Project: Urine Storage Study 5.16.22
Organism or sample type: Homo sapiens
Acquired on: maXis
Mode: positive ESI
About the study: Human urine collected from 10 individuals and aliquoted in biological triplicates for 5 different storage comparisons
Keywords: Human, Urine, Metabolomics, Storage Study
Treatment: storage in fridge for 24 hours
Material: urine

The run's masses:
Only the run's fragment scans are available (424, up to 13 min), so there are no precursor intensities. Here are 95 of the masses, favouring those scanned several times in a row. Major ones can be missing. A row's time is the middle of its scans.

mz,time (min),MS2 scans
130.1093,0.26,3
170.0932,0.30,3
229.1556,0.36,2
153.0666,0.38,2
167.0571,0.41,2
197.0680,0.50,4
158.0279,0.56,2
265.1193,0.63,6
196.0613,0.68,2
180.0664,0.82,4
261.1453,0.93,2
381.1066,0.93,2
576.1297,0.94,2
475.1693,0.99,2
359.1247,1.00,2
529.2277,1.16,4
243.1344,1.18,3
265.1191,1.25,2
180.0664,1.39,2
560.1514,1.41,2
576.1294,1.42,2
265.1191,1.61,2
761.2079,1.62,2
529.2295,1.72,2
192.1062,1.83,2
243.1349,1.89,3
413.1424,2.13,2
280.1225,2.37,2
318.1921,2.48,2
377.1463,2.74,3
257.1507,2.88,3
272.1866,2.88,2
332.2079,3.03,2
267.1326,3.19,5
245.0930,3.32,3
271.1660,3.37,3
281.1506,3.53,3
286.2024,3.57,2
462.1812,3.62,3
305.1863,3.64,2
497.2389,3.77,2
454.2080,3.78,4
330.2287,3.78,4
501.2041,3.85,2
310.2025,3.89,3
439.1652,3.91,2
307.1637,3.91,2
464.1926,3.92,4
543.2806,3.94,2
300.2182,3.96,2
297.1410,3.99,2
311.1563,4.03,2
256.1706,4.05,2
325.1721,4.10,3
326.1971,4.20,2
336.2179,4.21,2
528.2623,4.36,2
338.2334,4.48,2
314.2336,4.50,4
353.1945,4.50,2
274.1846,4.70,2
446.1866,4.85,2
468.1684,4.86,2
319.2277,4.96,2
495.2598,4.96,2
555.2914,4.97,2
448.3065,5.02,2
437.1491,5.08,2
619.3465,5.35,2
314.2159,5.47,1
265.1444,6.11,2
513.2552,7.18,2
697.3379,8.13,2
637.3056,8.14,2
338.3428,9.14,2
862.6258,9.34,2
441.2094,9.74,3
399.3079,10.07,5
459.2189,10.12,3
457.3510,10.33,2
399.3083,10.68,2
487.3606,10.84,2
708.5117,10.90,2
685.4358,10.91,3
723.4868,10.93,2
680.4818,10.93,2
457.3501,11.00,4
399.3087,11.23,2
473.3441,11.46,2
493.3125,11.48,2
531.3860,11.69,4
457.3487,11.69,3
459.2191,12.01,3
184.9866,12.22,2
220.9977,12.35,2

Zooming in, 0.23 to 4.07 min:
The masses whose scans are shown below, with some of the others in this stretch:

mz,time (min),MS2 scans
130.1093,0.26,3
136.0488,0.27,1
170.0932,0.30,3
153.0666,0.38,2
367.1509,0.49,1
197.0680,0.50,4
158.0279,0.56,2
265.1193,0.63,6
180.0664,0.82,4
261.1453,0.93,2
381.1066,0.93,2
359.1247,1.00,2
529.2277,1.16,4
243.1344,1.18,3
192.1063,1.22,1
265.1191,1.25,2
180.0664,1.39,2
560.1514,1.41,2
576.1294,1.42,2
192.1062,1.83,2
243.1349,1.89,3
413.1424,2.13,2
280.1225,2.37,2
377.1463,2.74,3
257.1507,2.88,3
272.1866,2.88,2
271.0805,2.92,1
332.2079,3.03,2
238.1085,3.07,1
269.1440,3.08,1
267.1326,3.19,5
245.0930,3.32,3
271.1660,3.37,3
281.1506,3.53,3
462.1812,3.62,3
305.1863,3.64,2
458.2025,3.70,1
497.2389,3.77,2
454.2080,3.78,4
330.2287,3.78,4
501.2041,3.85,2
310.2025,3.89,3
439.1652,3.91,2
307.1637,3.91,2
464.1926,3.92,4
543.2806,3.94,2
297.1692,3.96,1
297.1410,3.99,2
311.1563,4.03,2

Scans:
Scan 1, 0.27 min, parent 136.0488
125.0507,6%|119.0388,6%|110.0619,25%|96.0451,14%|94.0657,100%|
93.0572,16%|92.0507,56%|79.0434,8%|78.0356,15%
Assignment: No annotation.

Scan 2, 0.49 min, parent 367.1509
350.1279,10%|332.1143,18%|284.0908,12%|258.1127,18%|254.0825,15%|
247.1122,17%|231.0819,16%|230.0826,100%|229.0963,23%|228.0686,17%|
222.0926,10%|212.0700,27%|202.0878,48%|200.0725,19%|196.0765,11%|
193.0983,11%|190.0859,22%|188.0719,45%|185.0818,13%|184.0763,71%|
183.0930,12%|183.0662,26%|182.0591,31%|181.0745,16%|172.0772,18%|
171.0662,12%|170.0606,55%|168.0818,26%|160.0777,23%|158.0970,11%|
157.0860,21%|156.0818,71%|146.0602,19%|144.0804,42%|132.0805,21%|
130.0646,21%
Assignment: Possibly a dimer of the ion at 184.0763. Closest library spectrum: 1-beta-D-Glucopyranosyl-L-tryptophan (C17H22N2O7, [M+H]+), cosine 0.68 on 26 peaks; too weak to name it. Formula candidates: C17H23N2O7+, score 0.81. If right, neutral C17H22N2O7, [M+H]+. Assuming C17H23N2O7+: fragments: 332.1143 C17H18NO6+, 258.1127 C15H16NO3+, 254.0825 C15H12NO3+, 230.0826 C13H12NO3+, 222.0926 C15H12NO+, 202.0878 C12H12NO2+, 200.0725 C12H10NO2+, 196.0765 C13H10NO+, 193.0983 C10H13N2O2+, 188.0719 C11H10NO2+, 184.0763 C12H10NO+, 183.0930 C12H11N2+, 183.0662 C9H11O4+, 172.0772 C11H10NO+, 170.0606 C11H8NO+, 168.0818 C12H10N+, 158.0970 C11H12N+, 156.0818 C11H10N+, 146.0602 C9H8NO+, 132.0805 C9H10N+. Losses from the precursor: H2O + NH3 to 332.1143.

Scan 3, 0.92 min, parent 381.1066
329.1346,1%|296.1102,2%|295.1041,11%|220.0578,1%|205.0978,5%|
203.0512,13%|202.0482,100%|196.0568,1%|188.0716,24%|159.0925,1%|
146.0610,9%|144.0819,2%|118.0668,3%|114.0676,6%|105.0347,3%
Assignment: Ion formula probably C18H18N2NaO6+.
Peaks:
  m/z 205.0978 C11H13N2O2+
  m/z 202.0482 C9H9NNaO3+
  m/z 188.0716 C11H10NO2+
  m/z 146.0610 C9H8NO+

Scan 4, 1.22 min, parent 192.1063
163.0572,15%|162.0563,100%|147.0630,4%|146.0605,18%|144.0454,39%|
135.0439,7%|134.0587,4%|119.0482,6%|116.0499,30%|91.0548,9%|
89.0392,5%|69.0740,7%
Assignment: Unassigned.

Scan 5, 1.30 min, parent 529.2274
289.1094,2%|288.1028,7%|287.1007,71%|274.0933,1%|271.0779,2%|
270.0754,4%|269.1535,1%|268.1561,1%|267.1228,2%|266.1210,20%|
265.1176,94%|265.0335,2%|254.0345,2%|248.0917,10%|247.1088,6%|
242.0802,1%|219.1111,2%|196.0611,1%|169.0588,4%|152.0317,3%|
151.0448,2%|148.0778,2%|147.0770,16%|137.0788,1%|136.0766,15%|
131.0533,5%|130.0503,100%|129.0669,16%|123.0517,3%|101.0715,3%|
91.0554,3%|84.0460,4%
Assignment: Ion formula probably C26H33N4O8+.
Peaks:
  m/z 287.1007 C10H15N4O6+
  m/z 247.1088 C13H15N2O3+
  m/z 147.0770 C5H11N2O3+
  m/z 136.0766 C8H10NO+
  m/z 130.0503 C5H8NO3+
  m/z 129.0669 C5H9N2O2+

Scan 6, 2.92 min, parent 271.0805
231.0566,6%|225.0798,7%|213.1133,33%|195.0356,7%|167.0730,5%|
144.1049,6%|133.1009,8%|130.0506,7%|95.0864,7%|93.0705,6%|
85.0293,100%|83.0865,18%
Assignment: C10H16NaO7+; most likely C10H16O7 as [M+Na]+. No structure assigned. Likely class: Carboxylic acids and derivatives. Another ion of the same compound would help confirm this.
Peaks:
  m/z 95.0864 C7H11+
  m/z 93.0705 C7H9+
  m/z 85.0293 C4H5O2+
  m/z 83.0865 C6H11+

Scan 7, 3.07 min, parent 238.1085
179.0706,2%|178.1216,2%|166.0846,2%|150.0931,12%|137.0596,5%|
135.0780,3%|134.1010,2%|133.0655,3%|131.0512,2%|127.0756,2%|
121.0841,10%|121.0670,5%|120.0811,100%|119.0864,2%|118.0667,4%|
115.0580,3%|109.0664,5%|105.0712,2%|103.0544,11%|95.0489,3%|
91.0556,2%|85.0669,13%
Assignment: Likely N-lactoyl-phenylalanine, CC(O)C(=O)NC(Cc1ccccc1)C(=O)O (C12H15NO4, [M+H]+). Likely class: Carboxylic acids and derivatives.
Peaks:
  m/z 137.0596 C8H9O2+
  m/z 120.0811 C8H10N+ phenylalanine immonium
  m/z 103.0544 C8H7+
Structure candidates for C12H15NO4 [M+H]+, most likely first:
  N-lactoyl-phenylalanine, CC(O)C(=O)NC(Cc1ccccc1)C(=O)O (0.88)
  not listed (0.12)

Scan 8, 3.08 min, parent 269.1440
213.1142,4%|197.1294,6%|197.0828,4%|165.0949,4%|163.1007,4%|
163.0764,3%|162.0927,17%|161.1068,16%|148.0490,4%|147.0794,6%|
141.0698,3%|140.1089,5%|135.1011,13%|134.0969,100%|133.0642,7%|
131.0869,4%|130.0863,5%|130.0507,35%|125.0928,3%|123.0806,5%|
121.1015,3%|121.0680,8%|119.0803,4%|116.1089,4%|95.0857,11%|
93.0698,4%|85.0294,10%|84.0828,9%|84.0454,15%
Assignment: By mass alone: 134.0969 C9H12N+, 84.0454 C4H6NO+.

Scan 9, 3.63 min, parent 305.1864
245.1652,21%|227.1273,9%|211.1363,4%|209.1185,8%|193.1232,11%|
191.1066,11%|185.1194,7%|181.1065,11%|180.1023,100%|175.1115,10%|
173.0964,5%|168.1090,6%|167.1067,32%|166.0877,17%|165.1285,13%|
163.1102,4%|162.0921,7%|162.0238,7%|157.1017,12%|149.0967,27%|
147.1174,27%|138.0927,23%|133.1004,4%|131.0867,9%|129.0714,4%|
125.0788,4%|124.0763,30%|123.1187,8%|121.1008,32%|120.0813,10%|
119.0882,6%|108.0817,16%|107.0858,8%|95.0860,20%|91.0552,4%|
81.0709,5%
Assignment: Composition C17H25N2O3+; not identified further. A better scan would help confirm this.
Peaks:
  m/z 245.1652 C15H21N2O+ loss of C2H4O2
  m/z 209.1185 C12H17O3+ loss of C5H8N2
  m/z 193.1232 C12H17O2+
  m/z 191.1066 C12H15O2+
  m/z 180.1023 C10H14NO2+
  m/z 173.0964 C12H13O+
  m/z 167.1067 C10H15O2+
  m/z 166.0877 C9H12NO2+
  m/z 165.1285 C11H17O+
  m/z 162.0921 C10H12NO+
  m/z 157.1017 C12H13+
  m/z 149.0967 C10H13O+
  m/z 147.1174 C11H15+
  m/z 138.0927 C8H12NO+
  m/z 131.0867 C10H11+
  m/z 129.0714 C10H9+
  m/z 124.0763 C7H10NO+
  m/z 120.0813 C8H10N+
  m/z 108.0817 C7H10N+
  m/z 107.0858 C8H11+
  m/z 95.0860 C7H11+
  m/z 81.0709 C6H9+

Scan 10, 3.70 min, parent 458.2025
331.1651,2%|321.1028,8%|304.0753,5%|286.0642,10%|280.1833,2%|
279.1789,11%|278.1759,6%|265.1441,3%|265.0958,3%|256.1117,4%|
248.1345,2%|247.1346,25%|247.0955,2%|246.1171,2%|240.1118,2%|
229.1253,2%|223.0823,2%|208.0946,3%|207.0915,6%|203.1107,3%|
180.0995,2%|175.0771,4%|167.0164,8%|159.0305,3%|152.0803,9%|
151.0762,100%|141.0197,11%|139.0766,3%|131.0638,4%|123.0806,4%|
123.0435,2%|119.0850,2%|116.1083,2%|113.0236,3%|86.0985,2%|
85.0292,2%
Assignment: C21H32NO10+; most likely C21H28O10 as [M+NH4]+. No structure assigned. Likely class: Organooxygen compounds. A better scan would help confirm this.
Peaks:
  m/z 278.1759 C16H24NO3+
  m/z 247.1346 C15H19O3+
  m/z 151.0762 C9H11O2+
  m/z 141.0197 C6H5O4+
Structure candidates for C21H28O10 [M+NH4]+, most likely first:
  gamma-CEHC glucuronide, Cc1c(OC2OC(C(=O)O)C(O)C(O)C2O)cc2c(c1C)OC(C)(CCC(=O)O)CC2 (0.15)
  not listed (0.85)

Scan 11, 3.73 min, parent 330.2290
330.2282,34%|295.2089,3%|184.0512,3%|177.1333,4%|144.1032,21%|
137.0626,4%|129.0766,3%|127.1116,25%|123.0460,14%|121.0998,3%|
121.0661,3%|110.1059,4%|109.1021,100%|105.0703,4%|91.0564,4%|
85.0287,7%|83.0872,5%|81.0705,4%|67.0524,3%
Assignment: C17H32NO5+; most likely C17H31NO5 as [M+H]+. No structure assigned.
Peaks:
  m/z 330.2282 C17H32NO5+ precursor
  m/z 144.1032 C7H14NO2+
  m/z 127.1116 C8H15O+
  m/z 109.1021 C8H13+
  m/z 105.0703 C8H9+
  m/z 85.0287 C4H5O2+

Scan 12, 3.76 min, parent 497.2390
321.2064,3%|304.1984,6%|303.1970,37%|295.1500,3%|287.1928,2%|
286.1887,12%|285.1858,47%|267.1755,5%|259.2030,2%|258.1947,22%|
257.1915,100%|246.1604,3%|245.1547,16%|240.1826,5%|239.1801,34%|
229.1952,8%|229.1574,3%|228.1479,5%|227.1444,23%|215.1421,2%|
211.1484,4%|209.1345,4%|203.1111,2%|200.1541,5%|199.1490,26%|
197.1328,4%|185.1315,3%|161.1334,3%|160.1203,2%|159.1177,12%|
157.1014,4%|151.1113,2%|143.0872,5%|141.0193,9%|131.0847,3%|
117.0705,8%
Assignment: C25H37O10+; most likely C25H36O10 as [M+H]+. No structure assigned.
Peaks:
  m/z 303.1970 C19H27O3+
  m/z 285.1858 C19H25O2+
  m/z 267.1755 C19H23O+
  m/z 257.1915 C18H25O+
  m/z 245.1547 C16H21O2+
  m/z 239.1801 C18H23+
  m/z 229.1952 C17H25+
  m/z 227.1444 C16H19O+
  m/z 211.1484 C16H19+
  m/z 199.1490 C15H19+
  m/z 197.1328 C15H17+
  m/z 159.1177 C12H15+
  m/z 157.1014 C12H13+
  m/z 141.0193 C6H5O4+
  m/z 117.0705 C9H9+

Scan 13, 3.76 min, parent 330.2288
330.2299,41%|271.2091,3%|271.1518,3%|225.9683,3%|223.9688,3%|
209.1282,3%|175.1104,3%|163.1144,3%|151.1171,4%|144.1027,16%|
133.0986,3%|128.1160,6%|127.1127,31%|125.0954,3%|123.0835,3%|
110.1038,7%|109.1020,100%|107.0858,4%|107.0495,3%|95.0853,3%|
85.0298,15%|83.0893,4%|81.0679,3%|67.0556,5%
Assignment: C17H32NO5+; most likely C17H31NO5 as [M+H]+. No structure assigned. Likely class: Fatty Acyls. A better scan would help confirm this.
Peaks:
  m/z 330.2299 C17H32NO5+ precursor
  m/z 144.1027 C7H14NO2+
  m/z 127.1127 C8H15O+
  m/z 109.1020 C8H13+
  m/z 85.0298 C4H5O2+

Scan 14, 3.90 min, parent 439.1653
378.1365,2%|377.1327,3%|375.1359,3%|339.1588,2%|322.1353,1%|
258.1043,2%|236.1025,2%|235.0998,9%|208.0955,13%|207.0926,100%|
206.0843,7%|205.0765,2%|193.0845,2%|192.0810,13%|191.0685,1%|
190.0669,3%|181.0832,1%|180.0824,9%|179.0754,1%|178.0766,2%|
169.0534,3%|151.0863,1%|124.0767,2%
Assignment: Tentatively CC(O)CCc1nc(Cl)c(CO)n1Cc1ccc(-c2ccccc2-c2nn[nH]n2)cc1 or a related isomer (C22H23ClN6O2, [M+H]+).
Peaks:
  m/z 207.0926 C14H11N2+
  m/z 192.0810 C14H10N+
  m/z 180.0824 C13H10N+
Structure candidates for C22H23ClN6O2 [M+H]+, most likely first:
  CC(O)CCc1nc(Cl)c(CO)n1Cc1ccc(-c2ccccc2-c2nn[nH]n2)cc1 (0.41)
  CCCC(O)c1nc(Cl)c(CO)n1Cc1ccc(-c2ccccc2-c2nn[nH]n2)cc1 (0.06)
  not listed (0.53)

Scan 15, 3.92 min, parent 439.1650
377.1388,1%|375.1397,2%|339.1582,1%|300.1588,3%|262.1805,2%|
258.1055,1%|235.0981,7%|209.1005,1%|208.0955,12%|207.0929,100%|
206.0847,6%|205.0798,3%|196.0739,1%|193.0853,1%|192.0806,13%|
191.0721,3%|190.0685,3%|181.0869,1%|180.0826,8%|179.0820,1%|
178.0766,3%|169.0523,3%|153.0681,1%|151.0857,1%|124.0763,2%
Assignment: Tentatively CC(O)CCc1nc(Cl)c(CO)n1Cc1ccc(-c2ccccc2-c2nn[nH]n2)cc1 or a related isomer (C22H23ClN6O2, [M+H]+).
Peaks:
  m/z 207.0929 C14H11N2+
  m/z 192.0806 C8H15ClNO2+
  m/z 180.0826 C13H10N+
Structure candidates for C22H23ClN6O2 [M+H]+, most likely first:
  CC(O)CCc1nc(Cl)c(CO)n1Cc1ccc(-c2ccccc2-c2nn[nH]n2)cc1 (0.41)
  CCCC(O)c1nc(Cl)c(CO)n1Cc1ccc(-c2ccccc2-c2nn[nH]n2)cc1 (0.06)
  not listed (0.53)

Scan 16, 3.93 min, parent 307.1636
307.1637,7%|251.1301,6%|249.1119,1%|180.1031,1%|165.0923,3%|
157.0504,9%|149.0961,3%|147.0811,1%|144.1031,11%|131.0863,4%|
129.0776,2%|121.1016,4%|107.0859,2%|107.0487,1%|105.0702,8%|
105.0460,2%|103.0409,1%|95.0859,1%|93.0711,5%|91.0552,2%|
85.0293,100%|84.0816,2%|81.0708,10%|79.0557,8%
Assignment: Ion formula probably C14H24N2NaO4+. Likely class: Carboxylic acids and derivatives. Another ion of the same compound would help confirm this.
Peaks:
  m/z 307.1637 C14H24N2NaO4+ precursor
  m/z 251.1301 C14H19O4+
  m/z 157.0504 C7H9O4+
  m/z 144.1031 C7H14NO2+
  m/z 131.0863 C10H11+
  m/z 105.0702 C8H9+
  m/z 93.0711 C7H9+
  m/z 85.0293 C4H5O2+
  m/z 81.0708 C6H9+

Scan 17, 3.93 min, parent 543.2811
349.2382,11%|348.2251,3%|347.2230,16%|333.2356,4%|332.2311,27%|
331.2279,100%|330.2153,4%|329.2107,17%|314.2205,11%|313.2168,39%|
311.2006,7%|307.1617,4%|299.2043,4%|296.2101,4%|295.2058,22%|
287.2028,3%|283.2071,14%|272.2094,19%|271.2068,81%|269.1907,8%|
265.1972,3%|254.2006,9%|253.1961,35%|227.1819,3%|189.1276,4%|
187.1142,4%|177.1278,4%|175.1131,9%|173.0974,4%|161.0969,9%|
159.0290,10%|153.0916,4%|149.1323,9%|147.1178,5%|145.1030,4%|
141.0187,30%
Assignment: C27H43O11+; most likely C27H42O11 as [M+H]+. No structure assigned. Likely class: Steroids and steroid derivatives.
Peaks:
  m/z 349.2382 C21H33O4+
  m/z 347.2230 C21H31O4+
  m/z 331.2279 C21H31O3+
  m/z 313.2168 C21H29O2+
  m/z 295.2058 C21H27O+
  m/z 283.2071 C20H27O+
  m/z 271.2068 C19H27O+
  m/z 269.1907 C19H25O+
  m/z 253.1961 C19H25+
  m/z 175.1131 C12H15O+
  m/z 161.0969 C11H13O+
  m/z 159.0290 C6H7O5+
  m/z 149.1323 C11H17+
  m/z 147.1178 C11H15+
  m/z 141.0187 C6H5O4+
Structure candidates for C27H42O11 [M+H]+, most likely first:
  CC12CCC(OC3OC(C(=O)O)C(O)C(O)C3O)CC1CCC1C2C(=O)CC2(C)C1CCC2(O)C(O)CO (0.23)
  Cortolone-3-glucuronide, CC12CC(OC3OC(C(=O)O)C(O)C(O)C3O)CCC1CCC1C2C(=O)CC2(C)C1CCC2(O)C(O)CO (0.13)
  CC12CCC(O)CC1CCC1C2C(O)CC2(C)C1CCC2(O)C(=O)COC1OC(C(=O)O)C(O)C(O)C1O (0.05)
  not listed (0.59)

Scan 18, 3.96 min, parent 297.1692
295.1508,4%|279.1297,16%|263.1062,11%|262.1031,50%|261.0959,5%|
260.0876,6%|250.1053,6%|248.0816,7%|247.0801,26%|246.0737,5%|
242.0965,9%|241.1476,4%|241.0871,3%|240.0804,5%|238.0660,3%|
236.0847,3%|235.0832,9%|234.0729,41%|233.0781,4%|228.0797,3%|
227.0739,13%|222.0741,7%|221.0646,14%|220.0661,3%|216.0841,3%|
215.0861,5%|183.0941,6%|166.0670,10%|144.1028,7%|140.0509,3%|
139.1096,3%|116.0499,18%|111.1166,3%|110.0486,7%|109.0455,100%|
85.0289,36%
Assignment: By mass alone: 144.1028 C7H14NO2+, 116.0499 C8H6N+, 85.0289 C4H5O2+.

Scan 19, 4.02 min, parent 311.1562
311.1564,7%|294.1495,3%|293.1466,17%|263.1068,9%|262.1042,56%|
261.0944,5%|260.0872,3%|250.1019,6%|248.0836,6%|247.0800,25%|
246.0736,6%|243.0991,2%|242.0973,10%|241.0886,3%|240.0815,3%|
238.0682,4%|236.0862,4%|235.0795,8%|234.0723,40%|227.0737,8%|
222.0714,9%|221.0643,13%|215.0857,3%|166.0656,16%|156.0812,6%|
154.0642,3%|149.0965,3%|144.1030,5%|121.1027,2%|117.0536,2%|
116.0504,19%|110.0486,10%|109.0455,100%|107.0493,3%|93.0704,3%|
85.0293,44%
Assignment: [M+H]+ of C19H19FN2O; best candidate, uncertain: N-desmethyl-citalopram, CNCCCC1(c2ccc(F)cc2)OCc2cc(C#N)ccc21. Likely class: Benzene and substituted derivatives.
Peaks:
  m/z 311.1564 C19H20FN2O+ precursor
  m/z 293.1466 C19H18FN2+ loss of H2O
  m/z 262.1042 C18H13FN+
  m/z 247.0800 C17H10FN+•
  m/z 234.0723 C16H9FN+
  m/z 222.0714 C15H9FN+ loss of C4H11NO
  m/z 221.0643 C15H8FN+•
  m/z 166.0656 C12H8N+
  m/z 156.0812 C11H10N+
  m/z 109.0455 C7H6F+
Structure candidates for C19H19FN2O [M+H]+, most likely first:
  N-desmethyl-citalopram, CNCCCC1(c2ccc(F)cc2)OCc2cc(C#N)ccc21 (0.53)
  [C-]#[N+]c1ccc2c(c1)COC2(CCCNC)c1ccc(F)cc1 (0.10)
  not listed (0.37)

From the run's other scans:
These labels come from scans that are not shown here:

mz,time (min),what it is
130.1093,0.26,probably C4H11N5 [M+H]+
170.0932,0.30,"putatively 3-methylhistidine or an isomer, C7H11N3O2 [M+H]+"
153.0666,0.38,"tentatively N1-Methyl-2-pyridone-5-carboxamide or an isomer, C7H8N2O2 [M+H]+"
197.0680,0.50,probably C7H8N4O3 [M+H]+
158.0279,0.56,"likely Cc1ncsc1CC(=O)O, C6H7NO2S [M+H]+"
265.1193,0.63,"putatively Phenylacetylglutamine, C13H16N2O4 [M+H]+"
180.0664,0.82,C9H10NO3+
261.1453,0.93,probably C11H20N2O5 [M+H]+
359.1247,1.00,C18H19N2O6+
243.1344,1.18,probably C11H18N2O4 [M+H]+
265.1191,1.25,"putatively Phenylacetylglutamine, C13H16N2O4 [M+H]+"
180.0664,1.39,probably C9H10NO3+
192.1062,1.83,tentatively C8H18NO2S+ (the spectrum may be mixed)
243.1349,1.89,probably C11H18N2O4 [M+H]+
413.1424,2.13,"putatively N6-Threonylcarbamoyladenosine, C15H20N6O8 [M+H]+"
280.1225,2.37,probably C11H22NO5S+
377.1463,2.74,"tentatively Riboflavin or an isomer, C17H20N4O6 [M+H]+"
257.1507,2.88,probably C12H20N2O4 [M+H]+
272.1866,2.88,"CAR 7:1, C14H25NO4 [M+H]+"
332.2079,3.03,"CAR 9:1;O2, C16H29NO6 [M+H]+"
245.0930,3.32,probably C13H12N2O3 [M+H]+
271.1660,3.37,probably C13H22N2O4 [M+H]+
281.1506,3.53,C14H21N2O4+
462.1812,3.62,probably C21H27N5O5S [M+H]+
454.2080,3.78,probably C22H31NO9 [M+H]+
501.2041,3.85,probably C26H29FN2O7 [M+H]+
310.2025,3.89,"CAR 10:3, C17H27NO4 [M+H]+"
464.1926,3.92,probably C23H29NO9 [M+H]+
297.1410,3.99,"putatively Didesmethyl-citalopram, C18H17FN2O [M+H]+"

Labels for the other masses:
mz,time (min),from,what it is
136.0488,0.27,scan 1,no label
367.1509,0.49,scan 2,no label
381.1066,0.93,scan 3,tentatively C18H18N2NaO6+
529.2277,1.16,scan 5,tentatively C26H33N4O8+
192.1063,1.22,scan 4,no label
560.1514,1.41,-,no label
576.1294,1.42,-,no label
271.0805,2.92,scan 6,probably C10H16O7 [M+Na]+
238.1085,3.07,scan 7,"likely N-lactoyl-phenylalanine, C12H15NO4 [M+H]+"
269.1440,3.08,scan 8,no label
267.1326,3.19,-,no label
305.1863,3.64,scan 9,probably C17H25N2O3+
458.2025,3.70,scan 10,probably C21H28O10 [M+NH4]+
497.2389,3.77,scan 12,probably C25H36O10 [M+H]+
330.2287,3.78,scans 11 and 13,probably C17H31NO5 [M+H]+
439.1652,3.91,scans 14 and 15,"tentatively CC(O)CCc1nc(Cl)c(CO)n1Cc1ccc(-c2ccccc2-c2nn[nH]n2)cc1 or an isomer, C22H23ClN6O2 [M+H]+"
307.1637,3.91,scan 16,tentatively C14H24N2NaO4+
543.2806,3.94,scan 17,probably C27H42O11 [M+H]+
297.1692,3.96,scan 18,no label
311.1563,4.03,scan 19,"tentatively N-desmethyl-citalopram, C19H19FN2O [M+H]+"